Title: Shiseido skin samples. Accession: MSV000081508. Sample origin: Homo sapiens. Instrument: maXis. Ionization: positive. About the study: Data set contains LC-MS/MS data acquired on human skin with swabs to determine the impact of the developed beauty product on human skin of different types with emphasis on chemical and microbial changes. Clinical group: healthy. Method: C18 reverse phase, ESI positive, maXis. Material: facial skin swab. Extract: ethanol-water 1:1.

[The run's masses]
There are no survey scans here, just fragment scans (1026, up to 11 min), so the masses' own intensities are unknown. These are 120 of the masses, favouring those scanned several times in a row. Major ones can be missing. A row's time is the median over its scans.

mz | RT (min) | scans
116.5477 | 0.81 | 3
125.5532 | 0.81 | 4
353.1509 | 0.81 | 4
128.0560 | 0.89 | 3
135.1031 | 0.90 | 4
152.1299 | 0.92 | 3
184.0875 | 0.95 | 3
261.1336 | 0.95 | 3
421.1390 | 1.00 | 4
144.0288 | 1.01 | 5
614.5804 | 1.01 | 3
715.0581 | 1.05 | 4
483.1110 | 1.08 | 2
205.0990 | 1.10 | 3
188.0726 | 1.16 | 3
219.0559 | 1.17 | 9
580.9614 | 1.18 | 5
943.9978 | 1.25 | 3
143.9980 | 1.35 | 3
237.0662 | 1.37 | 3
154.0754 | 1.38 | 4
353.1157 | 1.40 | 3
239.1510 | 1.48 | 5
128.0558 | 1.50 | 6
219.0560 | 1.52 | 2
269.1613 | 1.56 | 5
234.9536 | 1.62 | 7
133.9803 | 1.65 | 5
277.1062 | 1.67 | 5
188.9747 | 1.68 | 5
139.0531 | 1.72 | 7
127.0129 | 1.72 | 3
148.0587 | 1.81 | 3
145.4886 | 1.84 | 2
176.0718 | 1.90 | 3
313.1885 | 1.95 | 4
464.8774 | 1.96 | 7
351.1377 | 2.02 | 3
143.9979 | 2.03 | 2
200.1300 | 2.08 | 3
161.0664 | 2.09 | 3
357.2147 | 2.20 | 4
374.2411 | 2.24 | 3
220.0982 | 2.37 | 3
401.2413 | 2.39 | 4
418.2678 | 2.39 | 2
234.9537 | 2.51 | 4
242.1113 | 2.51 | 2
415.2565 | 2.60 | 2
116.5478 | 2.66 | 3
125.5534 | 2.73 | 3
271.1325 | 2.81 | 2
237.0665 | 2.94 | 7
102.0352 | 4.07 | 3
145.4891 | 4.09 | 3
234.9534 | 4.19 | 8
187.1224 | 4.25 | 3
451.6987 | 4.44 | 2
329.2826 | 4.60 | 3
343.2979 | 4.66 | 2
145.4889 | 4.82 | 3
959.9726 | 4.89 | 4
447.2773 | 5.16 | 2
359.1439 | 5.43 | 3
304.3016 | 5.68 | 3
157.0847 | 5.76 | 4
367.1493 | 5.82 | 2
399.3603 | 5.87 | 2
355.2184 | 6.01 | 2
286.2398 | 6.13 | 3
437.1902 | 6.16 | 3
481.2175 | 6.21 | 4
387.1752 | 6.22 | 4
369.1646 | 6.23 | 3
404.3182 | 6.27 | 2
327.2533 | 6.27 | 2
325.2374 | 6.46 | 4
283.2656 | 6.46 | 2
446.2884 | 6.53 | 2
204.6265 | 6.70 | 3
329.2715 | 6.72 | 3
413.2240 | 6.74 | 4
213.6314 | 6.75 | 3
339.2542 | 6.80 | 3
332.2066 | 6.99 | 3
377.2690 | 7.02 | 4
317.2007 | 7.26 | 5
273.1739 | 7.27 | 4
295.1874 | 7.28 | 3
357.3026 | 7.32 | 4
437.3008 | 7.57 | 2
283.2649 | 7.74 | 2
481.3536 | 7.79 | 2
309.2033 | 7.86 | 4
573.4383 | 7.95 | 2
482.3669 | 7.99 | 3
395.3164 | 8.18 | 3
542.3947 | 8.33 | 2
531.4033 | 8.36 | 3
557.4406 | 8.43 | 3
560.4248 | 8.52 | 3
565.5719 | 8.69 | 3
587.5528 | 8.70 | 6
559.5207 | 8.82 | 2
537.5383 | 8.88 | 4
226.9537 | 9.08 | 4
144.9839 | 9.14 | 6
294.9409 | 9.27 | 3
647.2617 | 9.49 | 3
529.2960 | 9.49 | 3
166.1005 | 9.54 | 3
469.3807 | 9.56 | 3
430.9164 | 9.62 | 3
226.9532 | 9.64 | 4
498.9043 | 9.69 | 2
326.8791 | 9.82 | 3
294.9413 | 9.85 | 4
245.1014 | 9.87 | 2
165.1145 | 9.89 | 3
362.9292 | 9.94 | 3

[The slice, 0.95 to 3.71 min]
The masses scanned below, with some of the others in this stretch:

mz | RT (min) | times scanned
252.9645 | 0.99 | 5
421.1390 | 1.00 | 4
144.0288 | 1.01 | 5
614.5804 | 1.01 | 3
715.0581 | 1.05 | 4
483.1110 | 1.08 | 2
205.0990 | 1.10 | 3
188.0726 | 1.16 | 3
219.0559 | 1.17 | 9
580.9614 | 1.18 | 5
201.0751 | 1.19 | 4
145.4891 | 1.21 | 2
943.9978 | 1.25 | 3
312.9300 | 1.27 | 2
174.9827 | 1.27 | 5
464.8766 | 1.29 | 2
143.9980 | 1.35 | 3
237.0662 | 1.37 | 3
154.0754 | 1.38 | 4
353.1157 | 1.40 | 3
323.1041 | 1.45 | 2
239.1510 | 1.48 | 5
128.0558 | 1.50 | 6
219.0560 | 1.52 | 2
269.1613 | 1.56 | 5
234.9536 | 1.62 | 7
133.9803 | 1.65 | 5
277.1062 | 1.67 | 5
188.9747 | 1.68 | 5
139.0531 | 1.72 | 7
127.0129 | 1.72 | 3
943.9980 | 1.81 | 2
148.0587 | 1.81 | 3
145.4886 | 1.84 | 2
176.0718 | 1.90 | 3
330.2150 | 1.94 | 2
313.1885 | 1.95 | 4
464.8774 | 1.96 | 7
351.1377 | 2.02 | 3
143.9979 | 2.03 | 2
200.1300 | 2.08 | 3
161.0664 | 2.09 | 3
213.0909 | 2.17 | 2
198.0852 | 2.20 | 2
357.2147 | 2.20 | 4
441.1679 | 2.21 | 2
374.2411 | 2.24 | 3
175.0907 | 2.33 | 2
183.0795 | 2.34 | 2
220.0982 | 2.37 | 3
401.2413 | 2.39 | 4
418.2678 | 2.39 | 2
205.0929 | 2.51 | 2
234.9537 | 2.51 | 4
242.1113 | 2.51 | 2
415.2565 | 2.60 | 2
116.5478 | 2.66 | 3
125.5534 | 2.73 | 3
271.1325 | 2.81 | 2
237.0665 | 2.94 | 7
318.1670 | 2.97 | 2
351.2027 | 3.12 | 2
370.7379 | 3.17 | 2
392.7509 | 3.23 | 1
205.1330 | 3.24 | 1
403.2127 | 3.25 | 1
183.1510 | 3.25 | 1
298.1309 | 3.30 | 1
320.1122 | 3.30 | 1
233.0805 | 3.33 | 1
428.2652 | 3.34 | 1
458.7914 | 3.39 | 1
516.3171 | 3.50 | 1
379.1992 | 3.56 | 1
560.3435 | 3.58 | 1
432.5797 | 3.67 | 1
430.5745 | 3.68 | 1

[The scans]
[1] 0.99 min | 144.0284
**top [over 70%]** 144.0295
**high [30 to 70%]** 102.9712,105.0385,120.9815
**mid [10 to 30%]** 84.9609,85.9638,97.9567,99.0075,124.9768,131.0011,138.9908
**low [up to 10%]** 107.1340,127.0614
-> Likely inorganic or metal-containing ion. This scan alone may not settle the call.

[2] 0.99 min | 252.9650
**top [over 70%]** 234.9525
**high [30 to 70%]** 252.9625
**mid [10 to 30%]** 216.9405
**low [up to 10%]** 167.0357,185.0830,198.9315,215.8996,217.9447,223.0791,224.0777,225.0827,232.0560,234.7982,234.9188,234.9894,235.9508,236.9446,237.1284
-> Likely inorganic or metal-containing ion.

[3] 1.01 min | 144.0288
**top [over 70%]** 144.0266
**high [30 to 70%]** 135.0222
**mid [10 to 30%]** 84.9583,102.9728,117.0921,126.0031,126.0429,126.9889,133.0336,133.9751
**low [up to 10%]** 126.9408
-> Likely inorganic or metal-containing ion. This scan alone may not settle the call.

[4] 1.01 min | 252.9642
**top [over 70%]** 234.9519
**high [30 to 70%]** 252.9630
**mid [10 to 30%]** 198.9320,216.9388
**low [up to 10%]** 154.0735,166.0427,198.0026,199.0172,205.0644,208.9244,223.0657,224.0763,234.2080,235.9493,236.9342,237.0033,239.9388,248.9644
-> Likely inorganic or metal-containing ion.

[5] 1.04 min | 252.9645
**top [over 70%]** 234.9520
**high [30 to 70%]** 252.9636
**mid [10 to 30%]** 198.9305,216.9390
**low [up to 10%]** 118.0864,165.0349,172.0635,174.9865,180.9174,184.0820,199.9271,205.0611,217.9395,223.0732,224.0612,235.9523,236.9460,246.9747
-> Likely inorganic or metal-containing ion.

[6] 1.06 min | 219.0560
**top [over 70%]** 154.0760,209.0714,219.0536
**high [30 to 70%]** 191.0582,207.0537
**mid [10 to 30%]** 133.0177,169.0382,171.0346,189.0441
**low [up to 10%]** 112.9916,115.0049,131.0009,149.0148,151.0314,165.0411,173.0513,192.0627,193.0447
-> Reads as calcium adduct ion (CaC7H15O5+). This scan alone may not settle the call.

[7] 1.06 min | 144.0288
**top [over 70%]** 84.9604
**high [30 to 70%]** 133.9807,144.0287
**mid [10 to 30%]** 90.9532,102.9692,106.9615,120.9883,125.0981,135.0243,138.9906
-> Likely inorganic or metal-containing ion.

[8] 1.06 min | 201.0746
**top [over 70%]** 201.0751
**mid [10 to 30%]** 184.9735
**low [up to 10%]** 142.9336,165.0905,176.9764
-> Likely inorganic or metal-containing ion. This scan alone may not settle the call.

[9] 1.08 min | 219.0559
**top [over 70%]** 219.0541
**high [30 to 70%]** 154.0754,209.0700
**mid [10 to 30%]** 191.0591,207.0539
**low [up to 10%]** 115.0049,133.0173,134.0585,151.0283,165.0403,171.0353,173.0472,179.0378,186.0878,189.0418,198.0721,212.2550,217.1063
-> Reads as calcium adduct ion (CaC7H15O5+). This scan alone may not settle the call.

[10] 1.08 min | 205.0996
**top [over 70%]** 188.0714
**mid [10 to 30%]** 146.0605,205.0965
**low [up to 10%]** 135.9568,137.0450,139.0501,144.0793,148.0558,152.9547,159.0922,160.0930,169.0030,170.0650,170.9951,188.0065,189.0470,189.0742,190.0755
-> [M+H]+ of C11H12N2O2; best candidate, uncertain: Tryptophan, NC(Cc1c[nH]c2ccccc12)C(=O)O. This scan alone may not settle the call.
Chance of each structure for C11H12N2O2 [M+H]+: Tryptophan, NC(Cc1c[nH]c2ccccc12)C(=O)O: 0.56; none of these: 0.44
Peaks: 205.0965 C11H13N2O2+ precursor; 188.0714 C11H10NO2+; 159.0922 C10H11N2+; 146.0605 C9H8NO+

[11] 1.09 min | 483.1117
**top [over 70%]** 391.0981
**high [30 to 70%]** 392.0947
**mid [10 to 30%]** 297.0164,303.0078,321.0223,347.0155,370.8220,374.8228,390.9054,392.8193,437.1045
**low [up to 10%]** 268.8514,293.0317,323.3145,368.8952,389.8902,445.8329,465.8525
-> Precursor loses CH2O2 to 437.1045. Candidate ion formulas, none certain: C16H23N2O15+ 0.15. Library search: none.

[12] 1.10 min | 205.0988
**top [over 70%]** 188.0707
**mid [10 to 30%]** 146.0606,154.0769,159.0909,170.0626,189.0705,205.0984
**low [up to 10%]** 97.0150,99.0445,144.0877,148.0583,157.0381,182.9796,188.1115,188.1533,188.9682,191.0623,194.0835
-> Likely formula C11H12N2O2 ([M+H]+, ion C11H13N2O2+). This scan alone may not settle the call.
Chance of each structure for C11H12N2O2 [M+H]+: 2-(1H-indol-3-ylmethylamino)acetic acid, O=C(O)CNCc1c[nH]c2ccccc12: 0.12; Tryptophan, NC(Cc1c[nH]c2ccccc12)C(=O)O: 0.12; Isotryptophan, NC(Cc1cc2ccccc2[nH]1)C(=O)O: 0.07; none of these: 0.69
Peaks: 205.0984 C11H13N2O2+ precursor; 188.0707 C11H10NO2+; 159.0909 C10H11N2+; 157.0381 C9H5N2O+; 146.0606 C9H8NO+; 99.0445 C5H7O2+

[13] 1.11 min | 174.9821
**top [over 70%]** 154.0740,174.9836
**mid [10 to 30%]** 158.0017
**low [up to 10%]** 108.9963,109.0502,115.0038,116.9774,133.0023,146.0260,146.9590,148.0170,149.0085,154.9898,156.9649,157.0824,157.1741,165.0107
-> Likely inorganic or metal-containing ion. This scan alone may not settle the call.

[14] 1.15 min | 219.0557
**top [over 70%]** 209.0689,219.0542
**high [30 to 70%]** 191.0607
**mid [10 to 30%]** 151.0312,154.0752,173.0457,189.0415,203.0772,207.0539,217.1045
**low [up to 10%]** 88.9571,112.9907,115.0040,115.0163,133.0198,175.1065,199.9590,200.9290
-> Likely metal adduct ion.

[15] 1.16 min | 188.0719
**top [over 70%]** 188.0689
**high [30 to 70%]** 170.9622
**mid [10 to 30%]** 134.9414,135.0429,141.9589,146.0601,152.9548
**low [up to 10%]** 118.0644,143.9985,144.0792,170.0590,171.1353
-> Elutes with scan 10, and the two masses fit one molecule, C11H12N2O2, as [M+H]+ there and [M+H-NH3]+ here. So this ion is probably C11H10NO2+.

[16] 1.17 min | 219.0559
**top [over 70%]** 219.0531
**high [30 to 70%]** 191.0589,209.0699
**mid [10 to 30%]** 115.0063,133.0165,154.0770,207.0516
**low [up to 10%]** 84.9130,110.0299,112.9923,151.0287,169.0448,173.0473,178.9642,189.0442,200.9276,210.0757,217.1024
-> Likely metal adduct ion.

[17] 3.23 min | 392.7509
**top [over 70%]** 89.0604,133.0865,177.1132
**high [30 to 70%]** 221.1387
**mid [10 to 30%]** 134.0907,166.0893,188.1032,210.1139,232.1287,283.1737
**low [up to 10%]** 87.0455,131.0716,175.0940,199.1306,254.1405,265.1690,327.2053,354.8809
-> Low-mass fragments fit 89.0604 C4H9O2+, 87.0455 C4H7O2+. Commonly read as 89.0604 (polyethylene glycol unit), though other structures fit. No confident formula. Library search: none.

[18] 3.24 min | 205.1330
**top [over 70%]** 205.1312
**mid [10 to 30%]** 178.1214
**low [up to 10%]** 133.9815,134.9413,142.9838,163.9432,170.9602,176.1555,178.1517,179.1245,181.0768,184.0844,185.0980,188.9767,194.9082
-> Ion formula C10H18N2NaO+; adduct and structure open. This scan alone may not settle the call.

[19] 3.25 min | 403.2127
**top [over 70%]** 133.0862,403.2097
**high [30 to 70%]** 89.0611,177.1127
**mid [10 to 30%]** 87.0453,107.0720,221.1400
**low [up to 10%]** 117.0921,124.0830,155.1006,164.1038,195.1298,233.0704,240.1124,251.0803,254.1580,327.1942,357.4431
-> Low-mass fragments fit 89.0611 C4H9O2+, 87.0453 C4H7O2+. Commonly read as 89.0611 (polyethylene glycol unit), though other structures fit. No confident formula. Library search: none.

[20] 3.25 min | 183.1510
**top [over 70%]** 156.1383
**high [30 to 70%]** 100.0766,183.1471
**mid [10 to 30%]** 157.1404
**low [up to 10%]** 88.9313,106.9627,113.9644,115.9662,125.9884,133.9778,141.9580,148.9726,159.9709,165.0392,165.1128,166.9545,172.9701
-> Likely formula C10H18N2O ([M+H]+, ion C10H19N2O+). This scan alone may not settle the call.
Peaks: 156.1383 C9H18NO+; 100.0766 C5H10NO+

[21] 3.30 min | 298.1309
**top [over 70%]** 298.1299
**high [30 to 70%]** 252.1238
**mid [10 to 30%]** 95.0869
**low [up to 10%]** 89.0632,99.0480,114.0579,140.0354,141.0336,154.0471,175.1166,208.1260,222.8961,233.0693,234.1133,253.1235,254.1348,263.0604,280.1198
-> Tentative composition C14H20NO6+. This scan alone may not settle the call.
Peaks: 298.1299 C14H20NO6+ precursor; 280.1198 C14H18NO5+; 252.1238 C13H18NO4+; 234.1133 C13H16NO3+; 140.0354 C6H6NO3+; 95.0869 C7H11+

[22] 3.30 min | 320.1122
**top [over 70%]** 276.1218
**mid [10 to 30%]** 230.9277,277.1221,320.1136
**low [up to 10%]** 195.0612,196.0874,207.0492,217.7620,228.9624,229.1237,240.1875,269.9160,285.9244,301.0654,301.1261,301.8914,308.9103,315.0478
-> Tentative composition C14H19NNaO6+. This scan alone may not settle the call.
Peaks: 320.1136 C14H19NNaO6+ precursor; 276.1218 C13H19NNaO4+; 195.0612 C8H12NaO4+

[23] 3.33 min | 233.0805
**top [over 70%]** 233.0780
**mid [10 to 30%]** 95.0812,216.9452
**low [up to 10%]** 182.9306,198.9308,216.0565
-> Tentative composition C11H14NaO4+. Another ion of the same compound would help confirm this.

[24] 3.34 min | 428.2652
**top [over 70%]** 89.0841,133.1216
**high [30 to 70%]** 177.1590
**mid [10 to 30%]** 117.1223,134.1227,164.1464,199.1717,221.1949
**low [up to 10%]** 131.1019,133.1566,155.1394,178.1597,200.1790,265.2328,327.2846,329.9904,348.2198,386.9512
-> Low-mass fragments fit 133.1216 C7H17O2+. No confident formula. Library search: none.

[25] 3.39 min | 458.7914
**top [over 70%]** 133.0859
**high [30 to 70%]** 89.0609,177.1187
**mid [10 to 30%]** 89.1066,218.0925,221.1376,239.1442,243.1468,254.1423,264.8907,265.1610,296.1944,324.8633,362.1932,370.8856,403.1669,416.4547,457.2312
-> Low-mass fragments fit 89.1066 C4H13N2+, 89.0609 C4H9O2+. Commonly read as 89.0609 (polyethylene glycol unit), though other structures fit. No confident formula. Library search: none.

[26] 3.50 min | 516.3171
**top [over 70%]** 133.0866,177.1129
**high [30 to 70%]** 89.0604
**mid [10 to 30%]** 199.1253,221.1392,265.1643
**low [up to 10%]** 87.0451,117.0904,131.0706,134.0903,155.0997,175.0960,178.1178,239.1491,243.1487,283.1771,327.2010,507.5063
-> Low-mass fragments fit 89.0604 C4H9O2+, 87.0451 C4H7O2+. Commonly read as 89.0604 (polyethylene glycol unit), though other structures fit. No confident formula. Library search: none.

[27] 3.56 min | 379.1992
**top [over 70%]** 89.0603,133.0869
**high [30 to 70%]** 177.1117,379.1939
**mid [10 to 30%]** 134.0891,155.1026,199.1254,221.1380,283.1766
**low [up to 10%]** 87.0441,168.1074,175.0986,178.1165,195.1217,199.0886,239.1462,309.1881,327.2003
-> Tentative composition C23H27N2O3+.
Peaks: 309.1881 C21H25O2+; 199.1254 C13H15N2+; 199.0886 C12H11N2O+; 87.0441 C4H7O2+

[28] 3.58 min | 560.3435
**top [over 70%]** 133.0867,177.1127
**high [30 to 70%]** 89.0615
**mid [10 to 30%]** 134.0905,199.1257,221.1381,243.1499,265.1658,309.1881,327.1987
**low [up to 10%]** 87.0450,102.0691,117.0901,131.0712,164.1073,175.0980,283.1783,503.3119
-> Tentative composition C34H46N3O4+. Another ion of the same compound would help confirm this.
Peaks: 503.3119 C33H43O4+; 309.1881 C21H25O2+; 243.1499 C15H19N2O+; 175.0980 C8H15O4+; 164.1073 C10H14NO+; 131.0712 C6H11O3+; 117.0901 C6H13O2+; 87.0450 C4H7O2+

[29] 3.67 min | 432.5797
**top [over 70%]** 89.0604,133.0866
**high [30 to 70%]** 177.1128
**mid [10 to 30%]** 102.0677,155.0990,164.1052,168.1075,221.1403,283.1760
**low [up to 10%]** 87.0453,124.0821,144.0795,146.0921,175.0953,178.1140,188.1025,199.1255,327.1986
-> Low-mass fragments fit 89.0604 C4H9O2+, 87.0453 C4H7O2+. Commonly read as 89.0604 (polyethylene glycol unit), though other structures fit. No confident formula. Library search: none.

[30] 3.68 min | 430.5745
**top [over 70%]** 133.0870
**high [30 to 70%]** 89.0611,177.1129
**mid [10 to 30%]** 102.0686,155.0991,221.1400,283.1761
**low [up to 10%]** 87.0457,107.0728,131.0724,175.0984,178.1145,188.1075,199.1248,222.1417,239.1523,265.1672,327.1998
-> Low-mass fragments fit 89.0611 C4H9O2+, 87.0457 C4H7O2+. Commonly read as 89.0611 (polyethylene glycol unit), though other structures fit. No confident formula. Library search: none.

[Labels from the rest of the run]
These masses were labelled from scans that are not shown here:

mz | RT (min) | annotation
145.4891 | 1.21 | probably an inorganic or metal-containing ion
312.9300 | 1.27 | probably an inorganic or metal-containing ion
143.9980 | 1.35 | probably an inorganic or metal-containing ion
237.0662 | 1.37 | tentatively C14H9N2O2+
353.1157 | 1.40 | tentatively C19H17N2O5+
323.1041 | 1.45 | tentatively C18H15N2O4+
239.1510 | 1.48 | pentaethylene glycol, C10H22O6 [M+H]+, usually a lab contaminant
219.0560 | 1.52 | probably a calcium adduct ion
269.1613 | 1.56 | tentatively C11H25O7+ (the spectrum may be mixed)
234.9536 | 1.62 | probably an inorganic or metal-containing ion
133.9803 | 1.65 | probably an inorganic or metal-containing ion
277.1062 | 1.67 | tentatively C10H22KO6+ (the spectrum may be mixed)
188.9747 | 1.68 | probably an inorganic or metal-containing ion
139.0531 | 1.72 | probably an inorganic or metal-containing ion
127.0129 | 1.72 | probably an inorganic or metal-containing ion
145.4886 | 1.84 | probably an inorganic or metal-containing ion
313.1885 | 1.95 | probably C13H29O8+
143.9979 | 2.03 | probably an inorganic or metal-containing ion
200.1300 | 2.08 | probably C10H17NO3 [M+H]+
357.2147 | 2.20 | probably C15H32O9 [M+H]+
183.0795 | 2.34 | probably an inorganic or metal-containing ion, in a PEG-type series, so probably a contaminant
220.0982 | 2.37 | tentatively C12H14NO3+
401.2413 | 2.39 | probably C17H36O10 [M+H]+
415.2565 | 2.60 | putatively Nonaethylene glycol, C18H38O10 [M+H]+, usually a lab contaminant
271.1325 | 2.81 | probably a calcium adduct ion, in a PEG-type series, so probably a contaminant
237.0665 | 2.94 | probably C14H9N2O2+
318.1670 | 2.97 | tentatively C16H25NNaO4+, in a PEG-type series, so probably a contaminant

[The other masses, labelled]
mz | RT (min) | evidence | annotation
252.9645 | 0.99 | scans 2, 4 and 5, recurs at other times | probably an inorganic or metal-containing ion (perhaps background, or a peak's tail)
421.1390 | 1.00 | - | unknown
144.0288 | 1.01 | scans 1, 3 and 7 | probably an inorganic or metal-containing ion
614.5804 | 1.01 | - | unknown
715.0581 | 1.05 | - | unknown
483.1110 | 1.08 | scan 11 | unknown
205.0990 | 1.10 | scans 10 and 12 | tentatively Tryptophan, C11H12N2O2 [M+H]+
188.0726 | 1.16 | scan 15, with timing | probably [M+H-NH3]+ of the molecule that gives 205.0990 (tentatively Tryptophan)
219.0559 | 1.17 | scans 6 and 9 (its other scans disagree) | probably a calcium adduct ion
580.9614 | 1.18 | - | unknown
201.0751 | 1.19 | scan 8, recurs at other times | probably an inorganic or metal-containing ion (perhaps background, or a peak's tail)
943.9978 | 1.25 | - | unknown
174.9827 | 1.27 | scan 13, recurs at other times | probably an inorganic or metal-containing ion (perhaps background, or a peak's tail)
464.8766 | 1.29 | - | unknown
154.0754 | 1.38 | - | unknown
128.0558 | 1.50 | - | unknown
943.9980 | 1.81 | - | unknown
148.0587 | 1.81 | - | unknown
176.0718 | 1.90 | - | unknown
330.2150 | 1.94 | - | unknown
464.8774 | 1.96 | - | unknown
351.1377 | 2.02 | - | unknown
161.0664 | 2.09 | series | likely an ethoxylated polymer, in a series with steps of C2H4O
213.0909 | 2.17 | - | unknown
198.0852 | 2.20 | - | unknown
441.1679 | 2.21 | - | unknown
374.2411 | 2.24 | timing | probably [M+NH4]+ of the molecule that gives 357.2147 (C15H32O9)
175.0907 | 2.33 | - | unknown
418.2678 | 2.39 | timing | probably [M+NH4]+ of the molecule that gives 401.2413 (C17H36O10)
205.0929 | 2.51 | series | likely an ethoxylated polymer, in a series with steps of C2H4O
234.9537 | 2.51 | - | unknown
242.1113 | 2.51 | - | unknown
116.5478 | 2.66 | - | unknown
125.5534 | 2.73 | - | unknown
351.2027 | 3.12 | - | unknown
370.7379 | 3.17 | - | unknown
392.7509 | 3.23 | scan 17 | unknown
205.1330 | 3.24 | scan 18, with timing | probably [M+Na]+ of the molecule that gives 183.1510 (C10H18N2O)
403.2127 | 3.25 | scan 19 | unknown
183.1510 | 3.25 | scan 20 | probably C10H18N2O [M+H]+
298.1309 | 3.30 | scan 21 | tentatively C14H20NO6+
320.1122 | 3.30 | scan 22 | tentatively C14H19NNaO6+
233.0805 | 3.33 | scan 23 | tentatively C11H14NaO4+
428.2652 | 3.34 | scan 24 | unknown
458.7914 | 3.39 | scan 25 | unknown
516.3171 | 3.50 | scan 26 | unknown
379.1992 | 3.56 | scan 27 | tentatively C23H27N2O3+
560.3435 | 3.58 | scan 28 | tentatively C34H46N3O4+
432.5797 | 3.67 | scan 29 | unknown
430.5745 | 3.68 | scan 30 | unknown

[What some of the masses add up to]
- At 1.10 min, 2 masses probably come from one molecule, tentatively Tryptophan (C11H12N2O2): 205.0990 [M+H]+ and 188.0726 [M+H-NH3]+.
- At 2.20 min, 2 masses probably come from one molecule, C15H32O9: 357.2147 [M+H]+ and 374.2411 [M+NH4]+.
- At 2.39 min, 2 masses probably come from one molecule, C17H36O10: 401.2413 [M+H]+ and 418.2678 [M+NH4]+.
- At 3.25 min, 2 masses probably come from one molecule, C10H18N2O: 183.1510 [M+H]+ and 205.1330 [M+Na]+.